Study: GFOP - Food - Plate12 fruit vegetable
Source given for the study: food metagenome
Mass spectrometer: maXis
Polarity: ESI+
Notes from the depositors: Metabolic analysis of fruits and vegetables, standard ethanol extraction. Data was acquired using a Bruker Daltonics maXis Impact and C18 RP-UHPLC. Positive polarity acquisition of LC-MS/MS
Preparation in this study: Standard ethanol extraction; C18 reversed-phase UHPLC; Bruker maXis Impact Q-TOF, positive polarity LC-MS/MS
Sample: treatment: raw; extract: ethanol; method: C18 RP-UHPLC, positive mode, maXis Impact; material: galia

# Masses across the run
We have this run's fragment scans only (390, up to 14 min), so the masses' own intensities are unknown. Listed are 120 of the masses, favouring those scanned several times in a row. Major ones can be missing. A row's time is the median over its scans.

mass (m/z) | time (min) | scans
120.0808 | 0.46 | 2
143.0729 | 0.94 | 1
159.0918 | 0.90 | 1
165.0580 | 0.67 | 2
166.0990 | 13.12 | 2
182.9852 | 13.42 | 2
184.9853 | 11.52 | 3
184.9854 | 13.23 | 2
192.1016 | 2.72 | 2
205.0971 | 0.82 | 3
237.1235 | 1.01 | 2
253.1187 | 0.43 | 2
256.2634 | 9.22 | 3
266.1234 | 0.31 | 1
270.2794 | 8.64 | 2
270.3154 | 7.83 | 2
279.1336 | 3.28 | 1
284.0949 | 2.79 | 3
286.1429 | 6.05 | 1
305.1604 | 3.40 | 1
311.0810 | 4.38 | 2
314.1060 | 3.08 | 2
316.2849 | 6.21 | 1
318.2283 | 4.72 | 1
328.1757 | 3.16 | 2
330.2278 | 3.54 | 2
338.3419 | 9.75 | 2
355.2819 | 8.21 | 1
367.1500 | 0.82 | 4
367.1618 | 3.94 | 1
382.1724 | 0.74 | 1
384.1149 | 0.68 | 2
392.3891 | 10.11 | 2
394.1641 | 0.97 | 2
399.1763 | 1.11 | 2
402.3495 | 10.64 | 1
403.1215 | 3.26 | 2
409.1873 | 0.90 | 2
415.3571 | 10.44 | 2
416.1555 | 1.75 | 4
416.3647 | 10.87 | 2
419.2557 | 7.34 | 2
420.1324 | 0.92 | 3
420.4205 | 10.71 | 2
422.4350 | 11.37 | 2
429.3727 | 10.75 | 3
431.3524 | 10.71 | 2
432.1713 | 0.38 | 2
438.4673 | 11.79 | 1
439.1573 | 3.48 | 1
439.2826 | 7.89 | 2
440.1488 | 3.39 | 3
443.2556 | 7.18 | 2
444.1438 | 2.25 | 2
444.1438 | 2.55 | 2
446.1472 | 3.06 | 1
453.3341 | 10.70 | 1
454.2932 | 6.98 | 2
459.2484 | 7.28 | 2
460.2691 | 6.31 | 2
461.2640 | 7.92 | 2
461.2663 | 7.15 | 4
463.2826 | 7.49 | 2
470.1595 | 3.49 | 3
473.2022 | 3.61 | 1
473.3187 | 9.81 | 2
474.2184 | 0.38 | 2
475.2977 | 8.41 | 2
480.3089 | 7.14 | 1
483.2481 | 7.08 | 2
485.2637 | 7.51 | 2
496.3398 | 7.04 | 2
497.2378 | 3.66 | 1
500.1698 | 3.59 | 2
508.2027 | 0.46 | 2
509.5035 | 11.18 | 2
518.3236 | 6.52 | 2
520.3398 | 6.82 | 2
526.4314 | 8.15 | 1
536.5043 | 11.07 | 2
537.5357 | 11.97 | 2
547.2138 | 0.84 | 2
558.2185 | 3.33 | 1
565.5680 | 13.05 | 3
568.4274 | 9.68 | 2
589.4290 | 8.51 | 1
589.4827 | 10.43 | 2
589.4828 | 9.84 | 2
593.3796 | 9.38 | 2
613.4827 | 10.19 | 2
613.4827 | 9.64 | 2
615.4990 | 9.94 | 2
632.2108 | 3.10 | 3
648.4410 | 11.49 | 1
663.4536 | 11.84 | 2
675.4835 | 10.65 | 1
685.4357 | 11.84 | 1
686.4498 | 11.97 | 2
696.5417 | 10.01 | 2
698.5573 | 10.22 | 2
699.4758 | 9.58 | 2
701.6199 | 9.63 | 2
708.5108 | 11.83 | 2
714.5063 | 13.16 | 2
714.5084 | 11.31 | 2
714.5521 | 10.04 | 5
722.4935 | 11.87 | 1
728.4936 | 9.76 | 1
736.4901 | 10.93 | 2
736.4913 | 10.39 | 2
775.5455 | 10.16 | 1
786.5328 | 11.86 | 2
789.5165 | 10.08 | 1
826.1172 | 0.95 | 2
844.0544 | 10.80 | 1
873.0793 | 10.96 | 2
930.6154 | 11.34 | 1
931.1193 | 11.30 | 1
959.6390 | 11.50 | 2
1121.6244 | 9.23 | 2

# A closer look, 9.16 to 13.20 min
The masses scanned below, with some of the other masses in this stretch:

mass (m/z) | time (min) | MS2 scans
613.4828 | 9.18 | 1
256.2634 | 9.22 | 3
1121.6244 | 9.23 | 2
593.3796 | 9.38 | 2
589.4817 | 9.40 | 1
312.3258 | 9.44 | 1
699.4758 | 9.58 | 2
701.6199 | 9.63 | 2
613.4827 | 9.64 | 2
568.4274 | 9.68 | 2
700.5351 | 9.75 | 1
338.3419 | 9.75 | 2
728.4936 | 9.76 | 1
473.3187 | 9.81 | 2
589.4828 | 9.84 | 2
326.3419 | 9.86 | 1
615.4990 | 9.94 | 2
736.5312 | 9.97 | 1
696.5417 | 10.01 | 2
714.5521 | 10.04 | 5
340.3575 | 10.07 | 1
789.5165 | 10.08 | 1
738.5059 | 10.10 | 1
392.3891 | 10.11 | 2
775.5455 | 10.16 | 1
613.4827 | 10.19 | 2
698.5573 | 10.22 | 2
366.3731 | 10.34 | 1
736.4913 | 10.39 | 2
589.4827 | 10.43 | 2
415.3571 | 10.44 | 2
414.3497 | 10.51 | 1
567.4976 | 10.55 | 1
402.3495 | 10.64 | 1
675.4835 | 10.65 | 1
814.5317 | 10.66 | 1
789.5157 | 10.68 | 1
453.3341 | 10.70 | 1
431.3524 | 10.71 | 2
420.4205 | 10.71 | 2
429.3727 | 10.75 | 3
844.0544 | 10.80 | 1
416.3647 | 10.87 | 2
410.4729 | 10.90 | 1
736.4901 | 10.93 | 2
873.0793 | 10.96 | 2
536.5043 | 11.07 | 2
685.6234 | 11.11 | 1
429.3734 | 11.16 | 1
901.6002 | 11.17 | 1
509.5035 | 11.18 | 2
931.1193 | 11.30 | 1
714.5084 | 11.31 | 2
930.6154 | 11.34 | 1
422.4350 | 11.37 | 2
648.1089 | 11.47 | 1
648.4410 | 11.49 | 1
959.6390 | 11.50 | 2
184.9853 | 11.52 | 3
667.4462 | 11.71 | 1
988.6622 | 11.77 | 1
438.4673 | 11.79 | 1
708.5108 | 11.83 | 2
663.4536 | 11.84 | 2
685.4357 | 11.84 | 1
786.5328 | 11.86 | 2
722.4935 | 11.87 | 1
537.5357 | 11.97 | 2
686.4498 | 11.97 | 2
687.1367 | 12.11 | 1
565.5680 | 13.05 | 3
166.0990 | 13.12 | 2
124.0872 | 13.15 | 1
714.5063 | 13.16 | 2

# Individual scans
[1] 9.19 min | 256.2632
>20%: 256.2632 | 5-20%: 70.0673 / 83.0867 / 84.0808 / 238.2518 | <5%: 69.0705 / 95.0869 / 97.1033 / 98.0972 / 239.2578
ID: Composition C16H34NO+; not identified further. A better scan would help confirm this.

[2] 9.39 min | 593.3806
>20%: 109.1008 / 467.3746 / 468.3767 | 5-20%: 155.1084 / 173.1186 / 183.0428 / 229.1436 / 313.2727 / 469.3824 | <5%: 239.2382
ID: Ion formula probably C30H58O9P+. This ion alone may not settle the call.
Peak assignments:
- 467.3746 C28H51O5+
- 313.2727 C19H37O3+
- 229.1436 C12H21O4+
- 109.1008 C8H13+

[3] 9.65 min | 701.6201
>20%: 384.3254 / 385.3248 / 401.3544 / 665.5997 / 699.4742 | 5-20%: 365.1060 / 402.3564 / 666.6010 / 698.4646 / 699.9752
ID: Ion formula probably C44H81N2O4+.

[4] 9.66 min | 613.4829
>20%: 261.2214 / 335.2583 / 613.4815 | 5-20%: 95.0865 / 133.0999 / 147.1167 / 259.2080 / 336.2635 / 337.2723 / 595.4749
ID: Ion C39H65O5+, likely [M+H]+ of C39H64O5; structure open.

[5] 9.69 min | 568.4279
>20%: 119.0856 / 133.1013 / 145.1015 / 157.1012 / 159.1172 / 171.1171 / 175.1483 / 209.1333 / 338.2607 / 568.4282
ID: By mass alone: 171.1171 C13H15+, 159.1172 C12H15+, 157.1012 C12H13+, 145.1015 C11H13+, 133.1013 C10H13+, 119.0856 C9H11+. No confident formula. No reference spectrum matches.

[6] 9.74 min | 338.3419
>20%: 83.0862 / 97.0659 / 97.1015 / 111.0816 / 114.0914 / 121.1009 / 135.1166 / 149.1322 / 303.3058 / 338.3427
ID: Tentatively the lipid FA 22:1 amide (C22H43NO, [M+H]+).
Peak assignments:
- 338.3427 precursor
- 149.1322 C11H17+
- 135.1166 C10H15+
- 121.1009 C9H13+
- 114.0914 C6H12NO+
- 97.1015 C7H13+
- 83.0862 C6H11+

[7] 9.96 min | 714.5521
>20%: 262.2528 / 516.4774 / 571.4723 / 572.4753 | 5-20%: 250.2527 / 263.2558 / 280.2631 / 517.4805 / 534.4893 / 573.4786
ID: Tentatively the lipid HexCer 34:2;O3 (C40H75NO9, [M+H]+).
Peak assignments:
- 571.4723 C37H63O4+
- 534.4893 C34H64NO3+
- 516.4774 C34H62NO2+
- 280.2631 C18H34NO+
- 262.2528 C18H32N+
- 250.2527 C17H32N+

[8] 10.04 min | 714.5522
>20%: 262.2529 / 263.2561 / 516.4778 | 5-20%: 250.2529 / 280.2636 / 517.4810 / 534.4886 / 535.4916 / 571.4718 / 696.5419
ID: Tentatively the lipid HexCer 34:2;O3 (C40H75NO9, [M+H]+).
Peak assignments:
- 696.5419 C40H74NO8+ (loss of H2O)
- 571.4718 C37H63O4+
- 534.4886 C34H64NO3+
- 516.4778 C34H62NO2+
- 280.2636 C18H34NO+
- 262.2529 C18H32N+
- 250.2529 C17H32N+

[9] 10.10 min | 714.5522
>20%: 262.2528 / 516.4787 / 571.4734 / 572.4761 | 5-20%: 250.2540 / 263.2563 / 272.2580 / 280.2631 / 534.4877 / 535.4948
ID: Tentatively the lipid HexCer 34:2;O3 (C40H75NO9, [M+H]+).
Peak assignments:
- 571.4734 C37H63O4+
- 534.4877 C34H64NO3+
- 516.4787 C34H62NO2+
- 280.2631 C18H34NO+
- 272.2580 C16H34NO2+
- 262.2528 C18H32N+

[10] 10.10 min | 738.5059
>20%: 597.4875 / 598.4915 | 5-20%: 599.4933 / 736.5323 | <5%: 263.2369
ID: [M+H]+ of PE 36:5, C41H72NO8P (rule-based lipid annotation).
Peak assignments:
- 597.4875 C39H65O4+
- 263.2369 C18H31O+

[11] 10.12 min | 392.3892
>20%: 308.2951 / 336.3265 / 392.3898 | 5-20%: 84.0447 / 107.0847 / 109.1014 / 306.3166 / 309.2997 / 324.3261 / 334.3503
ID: Precursor loses C4H8 to 336.3265, C5H8 to 324.3261. Candidate ion formulas, none certain: C26H50NO+ 0.94. The first would be C26H49NO as [M+H]+. Assuming C26H50NO+: fragment formulas: 336.3265 C22H42NO+, 324.3261 C21H42NO+, 308.2951 C20H38NO+, 306.3166 C21H40N+, 109.1014 C8H13+, 107.0847 C8H11+, 84.0447 C4H6NO+. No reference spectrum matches.

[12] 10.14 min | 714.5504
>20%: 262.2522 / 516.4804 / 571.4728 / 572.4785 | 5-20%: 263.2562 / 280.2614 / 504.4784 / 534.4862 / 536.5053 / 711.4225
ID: Tentatively the lipid HexCer 34:2;O3 (C40H75NO9, [M+H]+).
Peak assignments:
- 571.4728 C37H63O4+
- 536.5053 C34H66NO3+
- 534.4862 C34H64NO3+
- 504.4784 C33H62NO2+
- 262.2522 C18H32N+

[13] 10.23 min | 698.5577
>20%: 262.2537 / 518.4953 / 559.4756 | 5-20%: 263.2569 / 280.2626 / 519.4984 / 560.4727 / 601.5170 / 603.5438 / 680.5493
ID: Tentatively the lipid HexCer 34:2;O2 (C40H75NO8, [M+H]+).
Peak assignments:
- 601.5170 C39H69O4+
- 280.2626 C18H34NO+
- 262.2537 C18H32N+

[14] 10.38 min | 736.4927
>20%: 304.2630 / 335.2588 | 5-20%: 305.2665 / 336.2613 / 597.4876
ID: [M+H]+ of C41H70NO8P; probably LNAPE 36:6|LNAPE 18:3/N-18:3, CCC=CCC=CCC=CCCCCCCCC(=O)NCCOP(=O)(O)OCC(O)COC(=O)CCCCCCCC=CCC=CCC=CCC or a near isomer.
Peak assignments:
- 597.4876 C39H65O4+
- 335.2588 C21H35O3+
- 304.2630 C20H34NO+

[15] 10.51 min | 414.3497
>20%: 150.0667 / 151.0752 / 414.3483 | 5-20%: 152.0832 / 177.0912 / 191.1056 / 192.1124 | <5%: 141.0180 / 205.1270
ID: Candidate ion formulas, none certain: C24H49NO2P+ 0.17. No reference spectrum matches.

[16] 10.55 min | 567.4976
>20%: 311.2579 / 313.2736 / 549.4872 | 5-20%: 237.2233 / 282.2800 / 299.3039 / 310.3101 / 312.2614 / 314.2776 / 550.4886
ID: Precursor loses H2O to 549.4872. Candidate ion formulas, none certain: C35H67O5+ 0.95. The first would be C35H66O5 as [M+H]+. Assuming C35H67O5+: fragment formulas: 549.4872 C35H65O4+, 313.2736 C19H37O3+, 311.2579 C19H35O3+. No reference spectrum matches.

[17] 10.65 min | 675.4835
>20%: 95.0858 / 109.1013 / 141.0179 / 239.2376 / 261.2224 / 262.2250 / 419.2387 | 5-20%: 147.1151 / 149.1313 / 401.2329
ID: Ion formula probably C40H67O8+.

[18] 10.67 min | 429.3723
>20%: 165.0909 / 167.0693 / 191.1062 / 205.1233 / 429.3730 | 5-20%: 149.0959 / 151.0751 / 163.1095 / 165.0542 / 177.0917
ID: Ion formula probably C29H49O2+.
Peak assignments:
- 429.3730 precursor
- 205.1233 C13H17O2+
- 191.1062 C12H15O2+
- 177.0917 C11H13O2+
- 165.0909 C10H13O2+
- 151.0751 C9H11O2+
- 149.0959 C10H13O+

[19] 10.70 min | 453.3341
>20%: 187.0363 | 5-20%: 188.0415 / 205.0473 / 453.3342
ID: Ion formula probably C28H46NaO3+.
Peak assignments:
- 453.3342 precursor
- 187.0363 C9H8NaO3+
Chance of each structure for C28H46O3 [M+Na]+:
- Cc1c(O)cc2c(c1C=O)OC(C)(CCCC(C)CCCC(C)CCCC(C)C)CC2 (11%)
- Cc1cc(O)c(C=O)c2c1OC(C)(CCCC(C)CCCC(C)CCCC(C)C)CC2 (10%)
- CC(=O)c1c(O)ccc2c1OC(C)(CCCC(C)CCCC(C)CCCC(C)C)CC2 (6%)
- CC(=O)c1cc2c(cc1O)OC(C)(CCCC(C)CCCC(C)CCCC(C)C)CC2 (4%)
- other (69%)

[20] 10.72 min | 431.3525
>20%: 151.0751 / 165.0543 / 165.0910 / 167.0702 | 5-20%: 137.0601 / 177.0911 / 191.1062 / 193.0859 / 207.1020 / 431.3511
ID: Ion C28H47O3+, likely [M+H]+ of C28H46O3; structure open.
Peak assignments:
- 431.3511 precursor
- 207.1020 C12H15O3+
- 193.0859 C11H13O3+
- 191.1062 C12H15O2+
- 177.0911 C11H13O2+
- 167.0702 C9H11O3+
- 165.0910 C10H13O2+
- 165.0543 C9H9O3+
- 151.0751 C9H11O2+
- 137.0601 C8H9O2+
Chance of each structure for C28H46O3 [M+H]+:
- CC1=C(C)C2=C(CCC(C)(CCCC(C)CCCC(C)CCCC(C)C)O2)C(=O)C1=O (11%)
- CC(=CCC1=C(O)C(C)=C(C)C(=O)C1=O)CCCC(C)CCCC(C)CCCC(C)C (6%)
- Cc1c(O)cc2c(c1C)OC(C)(CCCC(C)CCCC(C)CCCC(C)C)CC2=O (5%)
- Cc1c(O)cc2c(c1C=O)OC(C)(CCCC(C)CCCC(C)CCCC(C)C)CC2 (3%)
- other (75%)

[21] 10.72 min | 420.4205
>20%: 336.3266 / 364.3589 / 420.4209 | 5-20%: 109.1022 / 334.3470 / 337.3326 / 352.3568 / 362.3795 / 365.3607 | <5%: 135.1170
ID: Precursor loses C4H8 to 364.3589, C5H8 to 352.3568. By mass alone: 135.1170 C10H15+. No confident formula. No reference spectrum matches.

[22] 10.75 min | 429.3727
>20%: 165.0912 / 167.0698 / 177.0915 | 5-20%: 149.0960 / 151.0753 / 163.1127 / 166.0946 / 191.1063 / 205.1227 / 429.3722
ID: Ion formula probably C29H49O2+.
Peak assignments:
- 429.3722 precursor
- 205.1227 C13H17O2+
- 191.1063 C12H15O2+
- 177.0915 C11H13O2+
- 165.0912 C10H13O2+
- 163.1127 C11H15O+
- 151.0753 C9H11O2+
- 149.0960 C10H13O+

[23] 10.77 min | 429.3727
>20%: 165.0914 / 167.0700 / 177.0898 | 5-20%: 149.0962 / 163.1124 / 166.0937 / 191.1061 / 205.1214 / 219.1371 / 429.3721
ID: Ion formula probably C29H49O2+.
Peak assignments:
- 429.3721 precursor
- 219.1371 C14H19O2+
- 205.1214 C13H17O2+
- 191.1061 C12H15O2+
- 165.0914 C10H13O2+
- 163.1124 C11H15O+
- 149.0962 C10H13O+

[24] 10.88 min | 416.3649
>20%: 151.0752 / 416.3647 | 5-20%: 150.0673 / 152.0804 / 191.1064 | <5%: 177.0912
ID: Candidate ion formulas, none certain: C24H51NO2P+ 0.14. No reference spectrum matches.

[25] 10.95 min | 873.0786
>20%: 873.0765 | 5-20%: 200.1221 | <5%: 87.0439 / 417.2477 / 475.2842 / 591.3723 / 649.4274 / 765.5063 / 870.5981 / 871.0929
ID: By mass alone: 87.0439 C4H7O2+. No confident formula. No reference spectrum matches.

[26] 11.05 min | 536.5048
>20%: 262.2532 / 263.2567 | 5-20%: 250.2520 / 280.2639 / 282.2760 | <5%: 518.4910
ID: Tentatively the lipid Cer 34:2;O2 (C34H65NO3, [M+H]+).
Peak assignments:
- 280.2639 C18H34NO+
- 262.2532 C18H32N+
- 250.2520 C17H32N+

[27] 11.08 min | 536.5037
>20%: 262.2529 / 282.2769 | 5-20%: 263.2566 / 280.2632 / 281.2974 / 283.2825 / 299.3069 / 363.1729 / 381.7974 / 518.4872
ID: Ion formula probably C34H66NO3+. This spectrum alone may not be enough to confirm it.
Peak assignments:
- 280.2632 C18H34NO+
- 262.2529 C18H32N+

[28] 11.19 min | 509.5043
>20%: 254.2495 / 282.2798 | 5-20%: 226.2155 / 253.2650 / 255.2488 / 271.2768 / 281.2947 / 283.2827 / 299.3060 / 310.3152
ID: Composition C32H65N2O2+; not identified further. A better scan would help confirm this.

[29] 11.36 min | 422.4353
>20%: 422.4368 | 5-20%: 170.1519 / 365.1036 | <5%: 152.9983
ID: Ion formula probably C28H56NO+.

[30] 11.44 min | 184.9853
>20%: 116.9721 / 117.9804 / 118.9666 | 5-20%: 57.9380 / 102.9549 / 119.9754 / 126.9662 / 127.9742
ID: Likely inorganic or metal-containing ion.

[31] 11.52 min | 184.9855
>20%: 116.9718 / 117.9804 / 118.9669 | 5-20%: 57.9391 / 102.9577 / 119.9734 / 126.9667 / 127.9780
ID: Likely inorganic or metal-containing ion.

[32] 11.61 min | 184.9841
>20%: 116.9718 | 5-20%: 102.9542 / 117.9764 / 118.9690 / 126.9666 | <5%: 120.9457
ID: Likely inorganic or metal-containing ion.

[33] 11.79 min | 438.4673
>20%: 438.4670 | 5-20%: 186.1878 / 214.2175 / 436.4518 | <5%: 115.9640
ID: Ion C29H60NO+, likely [M+H]+ of C29H59NO; structure open.

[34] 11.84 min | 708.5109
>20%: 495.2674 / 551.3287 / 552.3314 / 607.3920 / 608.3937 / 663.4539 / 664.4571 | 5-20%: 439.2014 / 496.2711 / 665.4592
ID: Precursor loses C2H7N to 663.4539. Candidate ion formulas, none certain: C44H71NO4P+ 0.10. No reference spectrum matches.

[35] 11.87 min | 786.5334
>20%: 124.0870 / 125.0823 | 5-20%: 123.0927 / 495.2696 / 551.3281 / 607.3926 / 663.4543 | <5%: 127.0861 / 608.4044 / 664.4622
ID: By mass alone: 125.0823 C5H9N4+, 124.0870 C6H10N3+. No confident formula. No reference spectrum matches.

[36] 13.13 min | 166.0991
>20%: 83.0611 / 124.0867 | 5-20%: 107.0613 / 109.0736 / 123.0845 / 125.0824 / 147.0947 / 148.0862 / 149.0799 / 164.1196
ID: By mass alone: 124.0867 C6H10N3+. No confident formula. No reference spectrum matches.

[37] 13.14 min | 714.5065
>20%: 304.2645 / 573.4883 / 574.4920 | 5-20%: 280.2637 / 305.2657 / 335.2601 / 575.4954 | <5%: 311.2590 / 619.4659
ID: phosphatidylethanolamine; PE 34:3; C39H72NO8P; [M+H]+.
Peak assignments:
- 573.4883 C37H65O4+
- 311.2590 C19H35O3+
- 304.2645 C20H34NO+
- 280.2637 C18H34NO+

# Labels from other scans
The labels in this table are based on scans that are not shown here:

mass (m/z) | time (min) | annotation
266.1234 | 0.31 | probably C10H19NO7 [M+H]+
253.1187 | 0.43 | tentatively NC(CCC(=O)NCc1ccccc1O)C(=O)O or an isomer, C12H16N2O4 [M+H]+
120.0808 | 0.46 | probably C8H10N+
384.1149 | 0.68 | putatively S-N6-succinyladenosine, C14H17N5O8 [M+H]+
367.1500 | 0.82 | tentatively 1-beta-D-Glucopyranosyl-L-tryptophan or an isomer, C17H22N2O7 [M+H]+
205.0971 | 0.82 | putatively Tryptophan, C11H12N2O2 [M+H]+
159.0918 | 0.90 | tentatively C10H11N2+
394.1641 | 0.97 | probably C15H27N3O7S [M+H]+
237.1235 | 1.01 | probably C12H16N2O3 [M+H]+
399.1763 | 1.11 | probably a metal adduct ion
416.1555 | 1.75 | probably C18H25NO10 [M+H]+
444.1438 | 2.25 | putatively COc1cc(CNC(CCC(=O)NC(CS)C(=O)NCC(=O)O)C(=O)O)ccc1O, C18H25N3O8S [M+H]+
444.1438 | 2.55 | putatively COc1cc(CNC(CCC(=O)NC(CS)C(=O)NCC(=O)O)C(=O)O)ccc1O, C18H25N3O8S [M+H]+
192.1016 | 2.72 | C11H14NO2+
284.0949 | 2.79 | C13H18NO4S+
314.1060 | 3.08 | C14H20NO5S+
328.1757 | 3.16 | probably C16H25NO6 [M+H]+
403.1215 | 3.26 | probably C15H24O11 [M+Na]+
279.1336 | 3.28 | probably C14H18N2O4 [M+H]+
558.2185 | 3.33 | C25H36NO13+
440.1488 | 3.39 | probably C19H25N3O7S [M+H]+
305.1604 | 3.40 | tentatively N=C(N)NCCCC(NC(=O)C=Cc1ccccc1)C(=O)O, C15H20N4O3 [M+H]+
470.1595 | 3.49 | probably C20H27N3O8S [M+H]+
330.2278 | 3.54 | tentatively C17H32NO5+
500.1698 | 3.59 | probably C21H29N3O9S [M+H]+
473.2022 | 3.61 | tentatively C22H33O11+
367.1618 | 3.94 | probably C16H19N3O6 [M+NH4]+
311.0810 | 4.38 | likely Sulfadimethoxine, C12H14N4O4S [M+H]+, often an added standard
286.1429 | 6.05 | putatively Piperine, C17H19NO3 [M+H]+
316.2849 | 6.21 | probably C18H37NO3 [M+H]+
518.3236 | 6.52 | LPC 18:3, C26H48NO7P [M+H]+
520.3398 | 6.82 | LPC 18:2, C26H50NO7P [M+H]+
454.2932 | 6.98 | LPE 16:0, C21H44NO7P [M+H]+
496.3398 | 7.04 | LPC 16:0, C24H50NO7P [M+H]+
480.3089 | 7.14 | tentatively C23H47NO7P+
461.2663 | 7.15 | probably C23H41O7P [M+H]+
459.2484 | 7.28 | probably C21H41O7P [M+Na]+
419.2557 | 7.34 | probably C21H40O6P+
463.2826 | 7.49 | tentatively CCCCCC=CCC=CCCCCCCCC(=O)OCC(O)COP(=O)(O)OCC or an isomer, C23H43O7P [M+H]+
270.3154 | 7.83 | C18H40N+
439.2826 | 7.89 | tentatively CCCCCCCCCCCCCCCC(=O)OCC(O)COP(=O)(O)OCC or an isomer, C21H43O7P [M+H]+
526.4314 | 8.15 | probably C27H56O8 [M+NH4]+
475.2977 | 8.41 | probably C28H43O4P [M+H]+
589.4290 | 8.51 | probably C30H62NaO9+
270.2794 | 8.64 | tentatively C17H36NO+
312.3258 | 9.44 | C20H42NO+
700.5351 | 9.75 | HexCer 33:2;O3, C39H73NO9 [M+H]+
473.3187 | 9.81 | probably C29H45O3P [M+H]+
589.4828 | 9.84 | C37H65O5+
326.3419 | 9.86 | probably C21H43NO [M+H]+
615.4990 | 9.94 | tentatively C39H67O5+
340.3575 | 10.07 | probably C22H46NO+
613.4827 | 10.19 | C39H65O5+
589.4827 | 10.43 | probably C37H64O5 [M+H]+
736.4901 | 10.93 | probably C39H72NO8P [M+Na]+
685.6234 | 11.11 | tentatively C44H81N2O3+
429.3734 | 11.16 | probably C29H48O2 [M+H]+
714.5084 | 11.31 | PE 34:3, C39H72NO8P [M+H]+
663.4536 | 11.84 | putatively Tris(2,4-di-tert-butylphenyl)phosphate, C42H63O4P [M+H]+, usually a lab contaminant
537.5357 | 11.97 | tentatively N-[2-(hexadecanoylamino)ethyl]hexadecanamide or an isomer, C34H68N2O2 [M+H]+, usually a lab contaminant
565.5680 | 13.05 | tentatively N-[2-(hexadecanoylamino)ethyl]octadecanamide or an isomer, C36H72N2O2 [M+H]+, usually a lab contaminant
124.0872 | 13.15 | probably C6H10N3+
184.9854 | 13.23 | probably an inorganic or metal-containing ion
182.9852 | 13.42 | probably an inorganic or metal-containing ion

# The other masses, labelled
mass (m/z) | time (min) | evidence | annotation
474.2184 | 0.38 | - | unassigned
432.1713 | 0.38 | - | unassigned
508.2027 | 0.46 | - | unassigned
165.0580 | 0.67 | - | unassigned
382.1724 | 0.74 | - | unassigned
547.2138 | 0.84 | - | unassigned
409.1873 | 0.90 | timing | probably [2M+H]+ of the molecule that gives 205.0971 (putatively Tryptophan)
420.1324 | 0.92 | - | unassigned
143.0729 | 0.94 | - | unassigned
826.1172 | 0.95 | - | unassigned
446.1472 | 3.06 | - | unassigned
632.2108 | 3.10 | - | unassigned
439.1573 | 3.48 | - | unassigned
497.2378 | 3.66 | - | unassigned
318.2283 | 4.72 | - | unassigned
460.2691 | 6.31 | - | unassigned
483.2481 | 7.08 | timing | probably [M+Na]+ of the molecule that gives 461.2663 (C23H41O7P)
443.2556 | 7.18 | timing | probably [M+H-H2O]+ of the molecule that gives 461.2663 (C23H41O7P)
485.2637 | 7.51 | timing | probably [M+Na]+ of the molecule that gives 463.2826 (tentatively CCCCCC=CCC=CCCCCCCCC(=O)OCC(O)COP(=O)(O)OCC or an isomer)
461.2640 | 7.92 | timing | probably [M+Na]+ of the molecule that gives 439.2826 (tentatively CCCCCCCCCCCCCCCC(=O)OCC(O)COP(=O)(O)OCC or an isomer)
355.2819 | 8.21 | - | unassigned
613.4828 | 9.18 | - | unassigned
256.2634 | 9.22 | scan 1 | probably C16H34NO+
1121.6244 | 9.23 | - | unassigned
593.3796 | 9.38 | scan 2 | tentatively C30H58O9P+
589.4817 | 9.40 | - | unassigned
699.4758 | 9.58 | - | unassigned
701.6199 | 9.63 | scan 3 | tentatively C44H81N2O4+
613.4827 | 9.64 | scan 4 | probably C39H64O5 [M+H]+
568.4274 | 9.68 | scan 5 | unassigned
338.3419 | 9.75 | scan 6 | tentatively FA 22:1 amide, C22H43NO [M+H]+, usually a lab contaminant
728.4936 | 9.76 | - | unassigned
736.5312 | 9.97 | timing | probably [M+Na]+ of the molecule that gives 714.5521 (tentatively HexCer 34:2;O3)
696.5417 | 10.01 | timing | probably [M+H-H2O]+ of the molecule that gives 714.5521 (tentatively HexCer 34:2;O3)
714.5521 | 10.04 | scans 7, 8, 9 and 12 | tentatively HexCer 34:2;O3, C40H75NO9 [M+H]+
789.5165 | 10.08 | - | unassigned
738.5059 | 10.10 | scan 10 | PE 36:5, C41H72NO8P [M+H]+
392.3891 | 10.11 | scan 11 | unassigned
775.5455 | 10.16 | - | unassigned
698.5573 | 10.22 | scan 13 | tentatively HexCer 34:2;O2, C40H75NO8 [M+H]+
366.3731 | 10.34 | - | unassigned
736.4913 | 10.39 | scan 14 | likely LNAPE 36:6|LNAPE 18:3/N-18:3 or an isomer, C41H70NO8P [M+H]+
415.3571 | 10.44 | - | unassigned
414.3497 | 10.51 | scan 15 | unassigned
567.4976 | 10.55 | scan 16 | unassigned
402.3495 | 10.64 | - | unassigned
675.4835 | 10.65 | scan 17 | tentatively C40H67O8+
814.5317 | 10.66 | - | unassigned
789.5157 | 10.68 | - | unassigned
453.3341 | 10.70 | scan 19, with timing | probably [M+Na]+ of the molecule that gives 431.3524 (C28H46O3)
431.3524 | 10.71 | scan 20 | probably C28H46O3 [M+H]+
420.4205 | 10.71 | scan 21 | unassigned
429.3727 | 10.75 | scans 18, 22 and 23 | tentatively C29H49O2+
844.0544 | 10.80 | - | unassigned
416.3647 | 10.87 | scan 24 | unassigned
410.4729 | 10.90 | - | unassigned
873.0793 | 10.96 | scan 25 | unassigned
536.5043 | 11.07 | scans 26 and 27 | tentatively Cer 34:2;O2, C34H65NO3 [M+H]+
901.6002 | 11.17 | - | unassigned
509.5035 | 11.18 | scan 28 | probably C32H65N2O2+
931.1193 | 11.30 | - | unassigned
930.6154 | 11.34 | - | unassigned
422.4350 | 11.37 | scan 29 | tentatively C28H56NO+
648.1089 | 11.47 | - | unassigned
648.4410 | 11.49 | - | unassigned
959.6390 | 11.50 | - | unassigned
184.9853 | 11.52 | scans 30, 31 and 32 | probably an inorganic or metal-containing ion
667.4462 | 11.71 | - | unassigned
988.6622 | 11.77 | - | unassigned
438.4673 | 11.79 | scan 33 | probably C29H59NO [M+H]+
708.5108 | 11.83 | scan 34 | unassigned
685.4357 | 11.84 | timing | probably [M+Na]+ of the molecule that gives 663.4536 (putatively Tris(2,4-di-tert-butylphenyl)phosphate), usually a lab contaminant
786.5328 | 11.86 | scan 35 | unassigned
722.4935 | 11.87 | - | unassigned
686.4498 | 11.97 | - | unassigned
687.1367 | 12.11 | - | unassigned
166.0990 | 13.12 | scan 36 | unassigned
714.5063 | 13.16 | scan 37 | PE 34:3, C39H72NO8P [M+H]+

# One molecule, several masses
- At 0.82 min, 2 masses probably come from one molecule, putatively Tryptophan (C11H12N2O2): 205.0971 [M+H]+ and 409.1873 [2M+H]+.
- At 7.15 min, 3 masses probably come from one molecule, C23H41O7P: 461.2663 [M+H]+, 483.2481 [M+Na]+ and 443.2556 [M+H-H2O]+.
- At 7.49 min, 2 masses probably come from one molecule, tentatively CCCCCC=CCC=CCCCCCCCC(=O)OCC(O)COP(=O)(O)OCC or an isomer (C23H43O7P): 463.2826 [M+H]+ and 485.2637 [M+Na]+.
- At 7.89 min, 2 masses probably come from one molecule, tentatively CCCCCCCCCCCCCCCC(=O)OCC(O)COP(=O)(O)OCC or an isomer (C21H43O7P): 439.2826 [M+H]+ and 461.2640 [M+Na]+.
- At 10.04 min, 3 masses probably come from one molecule, tentatively HexCer 34:2;O3 (C40H75NO9): 714.5521 [M+H]+, 736.5312 [M+Na]+ and 696.5417 [M+H-H2O]+.
- At 10.71 min, 2 masses probably come from one molecule, C28H46O3: 431.3524 [M+H]+ and 453.3341 [M+Na]+.
- At 11.84 min, 2 masses probably come from one molecule, putatively Tris(2,4-di-tert-butylphenyl)phosphate (C42H63O4P), usually a lab contaminant: 663.4536 [M+H]+ and 685.4357 [M+Na]+.